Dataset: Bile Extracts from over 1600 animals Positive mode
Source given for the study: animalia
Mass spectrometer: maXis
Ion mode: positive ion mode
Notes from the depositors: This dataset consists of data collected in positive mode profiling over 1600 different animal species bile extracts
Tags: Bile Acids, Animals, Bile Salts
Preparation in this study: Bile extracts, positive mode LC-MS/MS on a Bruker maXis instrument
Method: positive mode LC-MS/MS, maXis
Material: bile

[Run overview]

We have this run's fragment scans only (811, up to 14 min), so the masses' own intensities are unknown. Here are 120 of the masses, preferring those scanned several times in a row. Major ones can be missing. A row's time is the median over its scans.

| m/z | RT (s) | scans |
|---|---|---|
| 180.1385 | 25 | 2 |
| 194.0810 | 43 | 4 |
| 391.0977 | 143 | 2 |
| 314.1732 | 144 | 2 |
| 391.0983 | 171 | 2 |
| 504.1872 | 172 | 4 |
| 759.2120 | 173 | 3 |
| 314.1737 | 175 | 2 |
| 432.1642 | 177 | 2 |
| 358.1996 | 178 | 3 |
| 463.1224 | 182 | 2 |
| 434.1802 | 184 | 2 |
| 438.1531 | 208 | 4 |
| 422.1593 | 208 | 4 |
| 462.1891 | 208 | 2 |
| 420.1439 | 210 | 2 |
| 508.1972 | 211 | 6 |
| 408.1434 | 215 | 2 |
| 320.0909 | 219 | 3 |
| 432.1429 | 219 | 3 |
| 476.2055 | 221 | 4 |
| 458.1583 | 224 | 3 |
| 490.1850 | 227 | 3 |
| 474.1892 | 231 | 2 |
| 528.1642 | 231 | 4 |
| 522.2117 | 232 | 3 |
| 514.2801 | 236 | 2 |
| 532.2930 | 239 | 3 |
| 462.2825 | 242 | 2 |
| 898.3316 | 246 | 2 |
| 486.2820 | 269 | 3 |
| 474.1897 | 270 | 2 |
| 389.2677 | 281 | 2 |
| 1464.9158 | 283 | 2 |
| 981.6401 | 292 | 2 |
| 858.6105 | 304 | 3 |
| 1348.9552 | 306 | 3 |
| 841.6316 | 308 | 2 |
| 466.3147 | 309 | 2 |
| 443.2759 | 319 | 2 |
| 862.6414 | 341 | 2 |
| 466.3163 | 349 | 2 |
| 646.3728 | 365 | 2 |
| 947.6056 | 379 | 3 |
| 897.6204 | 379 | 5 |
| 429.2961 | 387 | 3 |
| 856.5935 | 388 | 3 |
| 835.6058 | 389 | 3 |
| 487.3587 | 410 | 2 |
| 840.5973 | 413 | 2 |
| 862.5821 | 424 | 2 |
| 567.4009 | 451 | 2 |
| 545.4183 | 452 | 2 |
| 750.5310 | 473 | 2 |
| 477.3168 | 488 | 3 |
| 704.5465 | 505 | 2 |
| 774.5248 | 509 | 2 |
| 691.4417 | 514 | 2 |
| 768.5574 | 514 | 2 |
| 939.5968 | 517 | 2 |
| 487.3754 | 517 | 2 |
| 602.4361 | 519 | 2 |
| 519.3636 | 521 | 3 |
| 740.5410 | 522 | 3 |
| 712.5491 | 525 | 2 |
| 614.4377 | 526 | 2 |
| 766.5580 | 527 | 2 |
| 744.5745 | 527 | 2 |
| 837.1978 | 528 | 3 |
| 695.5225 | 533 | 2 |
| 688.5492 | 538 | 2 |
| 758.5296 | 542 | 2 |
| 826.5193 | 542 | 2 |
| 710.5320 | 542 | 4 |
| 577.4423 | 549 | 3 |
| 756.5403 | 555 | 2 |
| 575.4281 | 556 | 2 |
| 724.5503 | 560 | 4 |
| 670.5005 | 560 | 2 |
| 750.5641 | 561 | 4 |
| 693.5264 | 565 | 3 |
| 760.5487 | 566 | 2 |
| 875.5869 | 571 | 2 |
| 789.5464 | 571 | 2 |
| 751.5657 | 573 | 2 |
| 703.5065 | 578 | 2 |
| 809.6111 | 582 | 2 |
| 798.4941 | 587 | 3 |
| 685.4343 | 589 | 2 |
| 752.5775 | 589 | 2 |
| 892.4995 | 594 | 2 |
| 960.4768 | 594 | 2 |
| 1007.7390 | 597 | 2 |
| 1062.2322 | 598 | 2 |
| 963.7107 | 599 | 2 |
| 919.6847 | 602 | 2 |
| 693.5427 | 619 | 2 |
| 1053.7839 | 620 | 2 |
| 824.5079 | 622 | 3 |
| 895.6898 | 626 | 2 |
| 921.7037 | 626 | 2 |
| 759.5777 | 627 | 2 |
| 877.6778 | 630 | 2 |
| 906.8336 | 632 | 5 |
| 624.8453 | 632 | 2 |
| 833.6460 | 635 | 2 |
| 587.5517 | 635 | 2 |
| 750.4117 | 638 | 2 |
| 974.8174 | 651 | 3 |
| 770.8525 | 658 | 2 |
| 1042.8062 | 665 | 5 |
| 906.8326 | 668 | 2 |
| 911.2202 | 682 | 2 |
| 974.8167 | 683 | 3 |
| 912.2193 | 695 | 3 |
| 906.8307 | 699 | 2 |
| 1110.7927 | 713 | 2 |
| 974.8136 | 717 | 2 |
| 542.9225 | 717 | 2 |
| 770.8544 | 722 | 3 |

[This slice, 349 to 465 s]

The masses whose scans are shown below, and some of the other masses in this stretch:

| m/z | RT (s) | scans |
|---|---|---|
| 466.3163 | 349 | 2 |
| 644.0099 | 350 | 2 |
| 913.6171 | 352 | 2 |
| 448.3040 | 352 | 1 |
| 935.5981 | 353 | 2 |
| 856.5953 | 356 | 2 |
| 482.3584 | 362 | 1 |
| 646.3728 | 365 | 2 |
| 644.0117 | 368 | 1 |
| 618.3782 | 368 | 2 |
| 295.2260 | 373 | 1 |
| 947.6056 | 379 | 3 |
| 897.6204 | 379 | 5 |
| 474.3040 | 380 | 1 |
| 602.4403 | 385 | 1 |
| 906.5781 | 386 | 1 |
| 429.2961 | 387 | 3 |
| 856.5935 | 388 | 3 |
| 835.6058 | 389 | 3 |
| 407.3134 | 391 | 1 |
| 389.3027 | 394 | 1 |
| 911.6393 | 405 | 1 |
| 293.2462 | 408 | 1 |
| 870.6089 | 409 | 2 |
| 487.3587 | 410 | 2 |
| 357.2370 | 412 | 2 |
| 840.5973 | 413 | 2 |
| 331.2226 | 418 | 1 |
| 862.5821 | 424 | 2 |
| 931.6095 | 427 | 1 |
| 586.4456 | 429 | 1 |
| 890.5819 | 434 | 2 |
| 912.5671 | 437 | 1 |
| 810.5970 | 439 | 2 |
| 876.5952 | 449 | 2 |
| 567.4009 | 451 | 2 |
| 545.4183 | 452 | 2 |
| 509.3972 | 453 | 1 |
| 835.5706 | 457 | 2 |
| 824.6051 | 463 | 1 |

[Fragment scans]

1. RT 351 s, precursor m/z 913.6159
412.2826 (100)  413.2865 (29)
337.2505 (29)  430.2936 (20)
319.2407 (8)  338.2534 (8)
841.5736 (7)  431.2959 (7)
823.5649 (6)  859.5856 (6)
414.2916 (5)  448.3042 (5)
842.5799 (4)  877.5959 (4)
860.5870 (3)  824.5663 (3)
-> Tentatively CC(CCC(=O)NCC(=O)OC1CCC2(C)C(C1)CC(O)C1C2CC(O)C2(C)C(C(C)CCC(=O)NCC(=O)O)CCC12)C1CCC2C3C(O)CC4CC(O)CCC4(C)C3CC(O)C12C (C52H84N2O11, [M+H]+).
Ranked candidates for C52H84N2O11 [M+H]+: CC(CCC(=O)NCC(=O)OC1CCC2(C)C(C1)CC(O)C1C2CC(O)C2(C)C(C(C)CCC(=O)NCC(=O)O)CCC12)C1CCC2C3C(O)CC4CC(O)CCC4(C)C3CC(O)C12C (62%) | not listed (38%)
Annotated peaks: 859.5856 = C52H79N2O8+ (loss of 3 H2O) | 842.5799 = C49H80NO10+ (loss of C3H5NO) | 430.2936 = C26H40NO4+ | 412.2826 = C26H38NO3+

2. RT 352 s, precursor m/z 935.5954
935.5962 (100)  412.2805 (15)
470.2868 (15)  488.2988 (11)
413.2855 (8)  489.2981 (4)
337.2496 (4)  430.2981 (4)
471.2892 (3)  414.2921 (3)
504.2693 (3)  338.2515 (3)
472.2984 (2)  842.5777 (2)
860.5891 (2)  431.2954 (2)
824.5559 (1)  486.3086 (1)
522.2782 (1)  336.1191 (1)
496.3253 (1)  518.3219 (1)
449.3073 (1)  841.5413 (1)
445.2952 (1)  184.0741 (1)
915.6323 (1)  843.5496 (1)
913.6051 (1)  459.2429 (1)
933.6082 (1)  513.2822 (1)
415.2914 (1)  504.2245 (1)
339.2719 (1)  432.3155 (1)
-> Comes out with scan 1, and together they fit one molecule, C52H84N2O11, as [M+H]+ there and [M+Na]+ here. Tentatively CC(CCC(=O)NCC(=O)OC1CCC2(C)C(C1)CC(O)C1C2CC(O)C2(C)C(C(C)CCC(=O)NCC(=O)O)CCC12)C1CCC2C3C(O)CC4CC(O)CCC4(C)C3CC(O)C12C (C52H84N2O11, [M+Na]+). Another ion of the same compound would help confirm this.
Annotated peaks: 935.5962 = C52H84N2NaO11+ (precursor) | 339.2719 = C24H35O+ | 336.1191 = C18H19NNaO4+

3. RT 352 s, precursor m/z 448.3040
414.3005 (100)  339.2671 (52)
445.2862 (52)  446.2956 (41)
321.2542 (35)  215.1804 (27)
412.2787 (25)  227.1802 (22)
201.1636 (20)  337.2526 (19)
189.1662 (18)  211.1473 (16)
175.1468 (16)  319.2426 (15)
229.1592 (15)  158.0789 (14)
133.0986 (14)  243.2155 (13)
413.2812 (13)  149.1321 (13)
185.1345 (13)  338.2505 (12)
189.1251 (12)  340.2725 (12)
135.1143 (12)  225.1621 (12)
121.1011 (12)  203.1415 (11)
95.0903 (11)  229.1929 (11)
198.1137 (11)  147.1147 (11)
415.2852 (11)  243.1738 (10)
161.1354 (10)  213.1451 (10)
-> Composition C26H42NO5+; not identified further.

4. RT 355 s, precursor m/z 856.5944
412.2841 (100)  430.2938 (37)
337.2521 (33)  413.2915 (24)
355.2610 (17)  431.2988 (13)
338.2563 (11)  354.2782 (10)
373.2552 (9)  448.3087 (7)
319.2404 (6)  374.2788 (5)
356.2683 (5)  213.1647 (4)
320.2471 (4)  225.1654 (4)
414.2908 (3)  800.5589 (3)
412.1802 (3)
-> Tentatively CC(CCC(=O)OC1CCC2(C)C(C1)CC(O)C1C2CC(O)C2(C)C(C(C)CCC(=O)NCC(=O)O)CCC12)C1CCC2C3C(O)CC4CC(O)CCC4(C)C3CC(O)C12C or a related isomer (C50H81NO10, [M+H]+). Likely class: Steroids and steroid derivatives.
Ranked candidates for C50H81NO10 [M+H]+: CC(CCC(=O)OC1CCC2(C)C(C1)CC(O)C1C2CC(O)C2(C)C(C(C)CCC(=O)NCC(=O)O)CCC12)C1CCC2C3C(O)CC4CC(O)CCC4(C)C3CC(O)C12C (28%) | CC(CCC(=O)NCC(=O)OC1CCC2(C)C(C1)CC(O)C1C2CC(O)C2(C)C(C(C)CCC(=O)O)CCC12)C1CCC2C3C(O)CC4CC(O)CCC4(C)C3CC(O)C12C (25%) | not listed (47%)
Annotated peaks: 448.3087 = C26H42NO5+ | 430.2938 = C26H40NO4+ | 413.2915 = C23H41O6+ | 412.2841 = C26H38NO3+ | 355.2610 = C24H35O2+ | 354.2782 = C24H36NO+ | 337.2521 = C24H33O+ | 319.2404 = C24H31+ | 213.1647 = C16H21+

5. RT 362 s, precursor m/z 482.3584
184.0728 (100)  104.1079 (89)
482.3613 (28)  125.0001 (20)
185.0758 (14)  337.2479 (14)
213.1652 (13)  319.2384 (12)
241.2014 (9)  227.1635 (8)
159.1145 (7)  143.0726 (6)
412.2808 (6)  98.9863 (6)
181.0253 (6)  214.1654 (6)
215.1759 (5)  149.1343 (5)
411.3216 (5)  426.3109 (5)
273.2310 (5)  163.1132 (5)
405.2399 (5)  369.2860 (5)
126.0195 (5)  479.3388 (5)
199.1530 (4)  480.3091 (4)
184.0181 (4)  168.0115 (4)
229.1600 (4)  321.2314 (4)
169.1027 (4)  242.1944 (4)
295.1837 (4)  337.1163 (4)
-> Likely formula C24H52NO6P ([M+H]+, ion C24H53NO6P+). Likely class: Glycerophospholipids. A better scan would help confirm this.
Annotated peaks: 482.3613 = C24H53NO6P+ (precursor) | 412.2808 = C19H43NO6P+ (loss of C5H10) | 411.3216 = C21H48O5P+ (loss of C3H5NO) | 337.2479 = C17H38O4P+ | 319.2384 = C17H36O3P+ | 229.1600 = C16H21O+ | 227.1635 = C13H23O3+ | 213.1652 = C16H21+ | 184.0728 = C5H15NO4P+ | 181.0253 = C5H10O5P+ | 169.1027 = C13H13+ | 163.1132 = C11H15O+ | 149.1343 = C11H17+ | 126.0195 = C5H4NO3+ | 125.0001 = C2H6O4P+ | 104.1079 = C5H14NO+

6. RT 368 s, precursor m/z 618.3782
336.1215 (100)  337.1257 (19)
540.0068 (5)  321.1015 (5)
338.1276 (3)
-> Ranked ion formulas (unconfirmed): C38H52NO6+, score 0.08. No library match.

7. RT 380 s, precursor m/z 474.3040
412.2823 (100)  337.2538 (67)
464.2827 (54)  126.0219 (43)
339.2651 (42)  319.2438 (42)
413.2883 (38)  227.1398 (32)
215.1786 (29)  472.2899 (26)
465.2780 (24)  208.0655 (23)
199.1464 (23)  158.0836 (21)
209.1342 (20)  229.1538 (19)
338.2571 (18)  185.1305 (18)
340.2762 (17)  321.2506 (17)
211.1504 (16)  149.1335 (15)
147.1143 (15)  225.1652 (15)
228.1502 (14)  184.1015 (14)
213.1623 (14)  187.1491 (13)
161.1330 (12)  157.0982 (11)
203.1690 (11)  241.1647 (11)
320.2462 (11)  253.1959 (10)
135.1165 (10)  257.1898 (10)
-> Low-mass fragments fit 161.1330 C12H17+, 149.1335 C11H17+. No confident formula. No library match.

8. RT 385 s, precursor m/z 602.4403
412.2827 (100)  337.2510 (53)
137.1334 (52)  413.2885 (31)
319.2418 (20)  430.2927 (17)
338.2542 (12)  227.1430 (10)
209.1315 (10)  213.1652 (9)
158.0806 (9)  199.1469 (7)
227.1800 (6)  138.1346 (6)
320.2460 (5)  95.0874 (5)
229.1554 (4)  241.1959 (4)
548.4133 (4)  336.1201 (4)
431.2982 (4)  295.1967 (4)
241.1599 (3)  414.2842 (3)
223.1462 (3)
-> Tentative composition C36H60NO6+.
Annotated peaks: 430.2927 = C26H40NO4+ | 412.2827 = C26H38NO3+ | 337.2510 = C24H33O+ | 319.2418 = C24H31+ | 241.1959 = C18H25+ | 227.1800 = C17H23+ | 227.1430 = C16H19O+ | 213.1652 = C16H21+ | 209.1315 = C16H17+ | 199.1469 = C15H19+ | 158.0806 = C7H12NO3+ | 137.1334 = C10H17+

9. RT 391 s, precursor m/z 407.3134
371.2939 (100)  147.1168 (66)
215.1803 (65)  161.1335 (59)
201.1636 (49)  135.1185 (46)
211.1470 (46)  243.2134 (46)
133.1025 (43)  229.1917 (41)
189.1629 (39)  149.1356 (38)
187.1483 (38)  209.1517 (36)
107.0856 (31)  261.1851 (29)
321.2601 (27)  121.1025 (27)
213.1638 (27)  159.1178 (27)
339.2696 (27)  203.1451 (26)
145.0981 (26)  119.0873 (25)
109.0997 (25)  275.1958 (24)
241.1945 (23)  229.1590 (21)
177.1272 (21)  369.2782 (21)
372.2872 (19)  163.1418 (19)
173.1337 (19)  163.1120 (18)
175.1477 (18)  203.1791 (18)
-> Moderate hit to Methyl Deoxycholate, COC(=O)CCC(C)C1CCC2C3CCC4CC(O)CCC4(C)C3CC(O)C12C; C25H42O4 as [M+H]+. The formula is firmer than the structure. (Lipids and lipid-like molecules / Steroids and steroid derivatives).
Annotated peaks: 371.2939 = C25H39O2+ (loss of 2 H2O) | 339.2696 = C24H35O+ | 321.2601 = C24H33+ | 261.1851 = C17H25O2+ | 243.2134 = C18H27+ | 215.1803 = C16H23+ | 211.1470 = C16H19+ | 209.1517 = C13H21O2+ | 203.1791 = C15H23+ | 203.1451 = C14H19O+ | 201.1636 = C15H21+ | 189.1629 = C14H21+ | 187.1483 = C14H19+ | 177.1272 = C12H17O+ | 175.1477 = C13H19+ | 173.1337 = C13H17+ | 161.1335 = C12H17+ | 159.1178 = C12H15+ | 147.1168 = C11H15+ | 135.1185 = C10H15+ | 133.1025 = C10H13+ | 121.1025 = C9H13+ | 119.0873 = C9H11+ | 109.0997 = C8H13+ | 107.0856 = C8H11+

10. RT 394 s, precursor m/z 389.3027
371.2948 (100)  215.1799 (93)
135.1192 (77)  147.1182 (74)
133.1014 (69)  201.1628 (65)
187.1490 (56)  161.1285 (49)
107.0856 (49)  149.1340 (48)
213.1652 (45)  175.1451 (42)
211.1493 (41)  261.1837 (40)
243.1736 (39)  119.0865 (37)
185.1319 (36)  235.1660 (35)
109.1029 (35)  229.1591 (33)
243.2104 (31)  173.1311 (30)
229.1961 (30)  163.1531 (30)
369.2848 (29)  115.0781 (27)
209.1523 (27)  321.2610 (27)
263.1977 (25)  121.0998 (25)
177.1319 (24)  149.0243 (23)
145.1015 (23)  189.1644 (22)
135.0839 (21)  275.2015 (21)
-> Composition C25H41O3+; not identified further. Likely class: Steroids and steroid derivatives.
Ranked candidates for C25H42O4 [M+H-H2O]+: Methyl Deoxycholate, COC(=O)CCC(C)C1CCC2C3CCC4CC(O)CCC4(C)C3CC(O)C12C (23%) | COC1CCC2(C)C(CCC3C2CC(O)C2(C)C(C(C)CCC(=O)O)CCC32)C1 (3%) | not listed (74%)
Annotated peaks: 371.2948 = C25H39O2+ (loss of H2O) | 321.2610 = C24H33+ | 275.2015 = C18H27O2+ | 261.1837 = C17H25O2+ | 243.2104 = C18H27+ | 243.1736 = C17H23O+ | 229.1961 = C17H25+ | 229.1591 = C16H21O+ | 215.1799 = C16H23+ | 213.1652 = C16H21+ | 211.1493 = C16H19+ | 209.1523 = C13H21O2+ | 201.1628 = C15H21+ | 189.1644 = C14H21+ | 187.1490 = C14H19+ | 185.1319 = C14H17+ | 173.1311 = C13H17+ | 149.1340 = C11H17+ | 149.0243 = C8H5O3+ | 147.1182 = C11H15+ | 145.1015 = C11H13+ | 133.1014 = C10H13+ | 121.0998 = C9H13+ | 119.0865 = C9H11+ | 109.1029 = C8H13+ | 107.0856 = C8H11+

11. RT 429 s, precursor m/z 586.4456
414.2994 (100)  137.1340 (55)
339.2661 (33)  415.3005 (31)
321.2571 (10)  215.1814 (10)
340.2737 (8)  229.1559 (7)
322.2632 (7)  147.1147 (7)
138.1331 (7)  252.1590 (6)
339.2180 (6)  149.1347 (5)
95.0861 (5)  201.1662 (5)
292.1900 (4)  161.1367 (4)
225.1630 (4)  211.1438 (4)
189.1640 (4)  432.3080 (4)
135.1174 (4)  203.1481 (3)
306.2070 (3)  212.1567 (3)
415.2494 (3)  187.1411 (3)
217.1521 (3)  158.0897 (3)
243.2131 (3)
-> Low-mass fragments fit 137.1340 C10H17+, 95.0861 C7H11+. No confident formula. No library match.

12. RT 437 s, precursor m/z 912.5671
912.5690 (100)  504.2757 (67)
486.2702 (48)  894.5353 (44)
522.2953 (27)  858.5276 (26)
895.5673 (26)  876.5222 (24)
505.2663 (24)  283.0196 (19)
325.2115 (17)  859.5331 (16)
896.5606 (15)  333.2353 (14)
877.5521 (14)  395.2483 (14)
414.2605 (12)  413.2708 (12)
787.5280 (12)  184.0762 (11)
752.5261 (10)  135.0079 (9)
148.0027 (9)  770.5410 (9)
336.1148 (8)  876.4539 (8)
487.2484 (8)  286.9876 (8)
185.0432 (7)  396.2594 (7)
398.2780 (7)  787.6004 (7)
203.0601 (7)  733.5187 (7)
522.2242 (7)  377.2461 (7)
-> Composition C50H83NNaO10S+; not identified further. Likely class: Steroids and steroid derivatives. Another ion of the same compound would help confirm this.
Annotated peaks: 912.5690 = C50H83NNaO10S+ (precursor) | 787.6004 = C48H83O8+ | 395.2483 = C19H39O6S+ | 325.2115 = C20H30NaO2+ | 286.9876 = C10H7O8S+

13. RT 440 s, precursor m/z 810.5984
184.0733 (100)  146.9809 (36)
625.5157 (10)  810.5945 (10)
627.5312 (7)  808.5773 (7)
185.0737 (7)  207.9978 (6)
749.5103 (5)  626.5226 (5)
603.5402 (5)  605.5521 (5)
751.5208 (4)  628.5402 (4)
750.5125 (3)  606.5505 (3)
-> Likely formula C46H84NO8P ([M+H]+, ion C46H85NO8P+). Likely class: Glycerophospholipids.
Annotated peaks: 810.5945 = C46H85NO8P+ (precursor) | 751.5208 = C43H76O8P+ (loss of C3H9N) | 626.5226 = C37H73NO4P+ | 605.5521 = C39H73O4+ | 603.5402 = C39H71O4+ | 184.0733 = C5H15NO4P+

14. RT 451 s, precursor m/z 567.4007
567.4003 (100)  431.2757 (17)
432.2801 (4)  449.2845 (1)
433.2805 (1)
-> Likely formula C34H56O5 ([M+Na]+, ion C34H56NaO5+). Likely class: Steroids and steroid derivatives. Another ion of the same compound would help confirm this.

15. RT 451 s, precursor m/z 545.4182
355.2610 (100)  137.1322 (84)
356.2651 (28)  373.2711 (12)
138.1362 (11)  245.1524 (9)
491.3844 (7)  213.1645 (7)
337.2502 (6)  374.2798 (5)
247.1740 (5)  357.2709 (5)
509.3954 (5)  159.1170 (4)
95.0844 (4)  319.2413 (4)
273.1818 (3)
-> Elutes with scan 14, and the two masses fit one molecule, C34H56O5, as [M+Na]+ there and [M+H]+ here. The ion is then C34H57O5+.
Ranked candidates for C34H56O5 [M+H]+: CC(C)=CCCC(C)=CCOC(=O)CCC(C)C1CCC2C3C(O)CC4CC(O)CCC4(C)C3CC(O)C12C (14%) | CCCCCC=CC=CCOC(=O)CCC(C)C1CCC2C3C(O)CC4CC(O)CCC4(C)C3CC(O)C12C (in silico) (5%) | CC(CCC(=O)OC1CC2CCC1(C)C2(C)C)C1CCC2C3C(O)CC4CC(O)CCC4(C)C3CC(O)C12C (in silico) (3%) | CCCCCC=CC=CCOC(=O)CCC(C)C1CCC2C3C(O)C(O)C4CC(O)CCC4(C)C3CCC12C (in silico) (3%) | not listed (75%)
Annotated peaks: 509.3954 = C34H53O3+ (loss of 2 H2O) | 491.3844 = C34H51O2+ (loss of 3 H2O) | 373.2711 = C24H37O3+ | 355.2610 = C24H35O2+ | 245.1524 = C16H21O2+ | 213.1645 = C16H21+ | 159.1170 = C12H15+ | 137.1322 = C10H17+

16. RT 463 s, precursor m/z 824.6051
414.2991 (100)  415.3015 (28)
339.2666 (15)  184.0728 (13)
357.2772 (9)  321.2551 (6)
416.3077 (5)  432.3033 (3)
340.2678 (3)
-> Composition C50H82NO8+; not identified further. Likely class: Steroids and steroid derivatives.
Annotated peaks: 414.2991 = C26H40NO3+ | 357.2772 = C24H37O2+ | 339.2666 = C24H35O+ | 321.2551 = C24H33+

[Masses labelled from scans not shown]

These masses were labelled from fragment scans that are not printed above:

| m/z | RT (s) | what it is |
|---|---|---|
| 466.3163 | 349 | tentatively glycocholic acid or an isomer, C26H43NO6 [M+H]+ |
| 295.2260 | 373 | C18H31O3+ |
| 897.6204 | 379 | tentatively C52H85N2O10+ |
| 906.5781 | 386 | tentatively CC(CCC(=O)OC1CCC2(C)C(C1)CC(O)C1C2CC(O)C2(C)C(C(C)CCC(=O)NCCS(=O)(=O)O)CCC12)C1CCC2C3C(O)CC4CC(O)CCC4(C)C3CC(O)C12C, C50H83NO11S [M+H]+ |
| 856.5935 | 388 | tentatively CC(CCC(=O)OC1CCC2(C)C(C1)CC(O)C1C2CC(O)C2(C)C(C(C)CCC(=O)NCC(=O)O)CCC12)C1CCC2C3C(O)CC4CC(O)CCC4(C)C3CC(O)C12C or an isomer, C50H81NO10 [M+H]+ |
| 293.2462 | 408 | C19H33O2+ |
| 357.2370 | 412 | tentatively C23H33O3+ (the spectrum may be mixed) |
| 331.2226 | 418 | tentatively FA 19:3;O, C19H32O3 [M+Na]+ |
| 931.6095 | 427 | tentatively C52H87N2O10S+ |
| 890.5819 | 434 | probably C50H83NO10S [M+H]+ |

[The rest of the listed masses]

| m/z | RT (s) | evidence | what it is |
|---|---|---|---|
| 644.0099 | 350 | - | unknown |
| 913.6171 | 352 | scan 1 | tentatively CC(CCC(=O)NCC(=O)OC1CCC2(C)C(C1)CC(O)C1C2CC(O)C2(C)C(C(C)CCC(=O)NCC(=O)O)CCC12)C1CCC2C3C(O)CC4CC(O)CCC4(C)C3CC(O)C12C, C52H84N2O11 [M+H]+ |
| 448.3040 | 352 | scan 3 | probably C26H42NO5+ |
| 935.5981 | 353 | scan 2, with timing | probably [M+Na]+ of the molecule that gives 913.6171 (C52H84N2O11) |
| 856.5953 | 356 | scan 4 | tentatively CC(CCC(=O)OC1CCC2(C)C(C1)CC(O)C1C2CC(O)C2(C)C(C(C)CCC(=O)NCC(=O)O)CCC12)C1CCC2C3C(O)CC4CC(O)CCC4(C)C3CC(O)C12C or an isomer, C50H81NO10 [M+H]+ |
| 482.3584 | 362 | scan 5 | probably C24H52NO6P [M+H]+ |
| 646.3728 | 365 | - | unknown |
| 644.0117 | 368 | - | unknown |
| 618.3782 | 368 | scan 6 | unknown |
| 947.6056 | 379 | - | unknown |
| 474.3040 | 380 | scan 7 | unknown |
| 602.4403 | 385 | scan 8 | tentatively C36H60NO6+ |
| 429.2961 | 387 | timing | probably [M+Na]+ of the molecule that gives 407.3134 (tentatively Methyl Deoxycholate or an isomer) |
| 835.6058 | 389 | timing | probably [2M+Na]+ of the molecule that gives 407.3134 (tentatively Methyl Deoxycholate or an isomer) |
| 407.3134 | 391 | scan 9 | tentatively Methyl Deoxycholate or an isomer, C25H42O4 [M+H]+ |
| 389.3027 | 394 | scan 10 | C25H41O3+ |
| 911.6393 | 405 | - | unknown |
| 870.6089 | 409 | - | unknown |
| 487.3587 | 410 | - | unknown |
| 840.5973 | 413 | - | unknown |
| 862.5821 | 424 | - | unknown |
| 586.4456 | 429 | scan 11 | unknown |
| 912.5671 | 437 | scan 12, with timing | probably [M+Na]+ of the molecule that gives 890.5819 (C50H83NO10S) |
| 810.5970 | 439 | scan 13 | probably C46H84NO8P [M+H]+ |
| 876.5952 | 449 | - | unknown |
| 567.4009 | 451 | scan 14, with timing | probably [M+Na]+ of the molecule that gives 545.4183 (C34H56O5) |
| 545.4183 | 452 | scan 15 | probably C34H56O5 [M+H]+ |
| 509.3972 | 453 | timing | probably [M+H-2H2O]+ of the molecule that gives 545.4183 (C34H56O5) |
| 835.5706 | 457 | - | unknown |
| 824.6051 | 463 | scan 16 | C50H82NO8+ |

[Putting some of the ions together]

- At 352 s, 2 masses probably come from one molecule, tentatively CC(CCC(=O)NCC(=O)OC1CCC2(C)C(C1)CC(O)C1C2CC(O)C2(C)C(C(C)CCC(=O)NCC(=O)O)CCC12)C1CCC2C3C(O)CC4CC(O)CCC4(C)C3CC(O)C12C (C52H84N2O11): 913.6171 [M+H]+ and 935.5981 [M+Na]+.
- At 391 s, 3 masses probably come from one molecule, tentatively Methyl Deoxycholate or an isomer (C25H42O4): 407.3134 [M+H]+, 429.2961 [M+Na]+ and 835.6058 [2M+Na]+.
- At 434 s, 2 masses probably come from one molecule, C50H83NO10S: 890.5819 [M+H]+ and 912.5671 [M+Na]+.
- At 452 s, 3 masses probably come from one molecule, C34H56O5: 545.4183 [M+H]+, 567.4009 [M+Na]+ and 509.3972 [M+H-2H2O]+.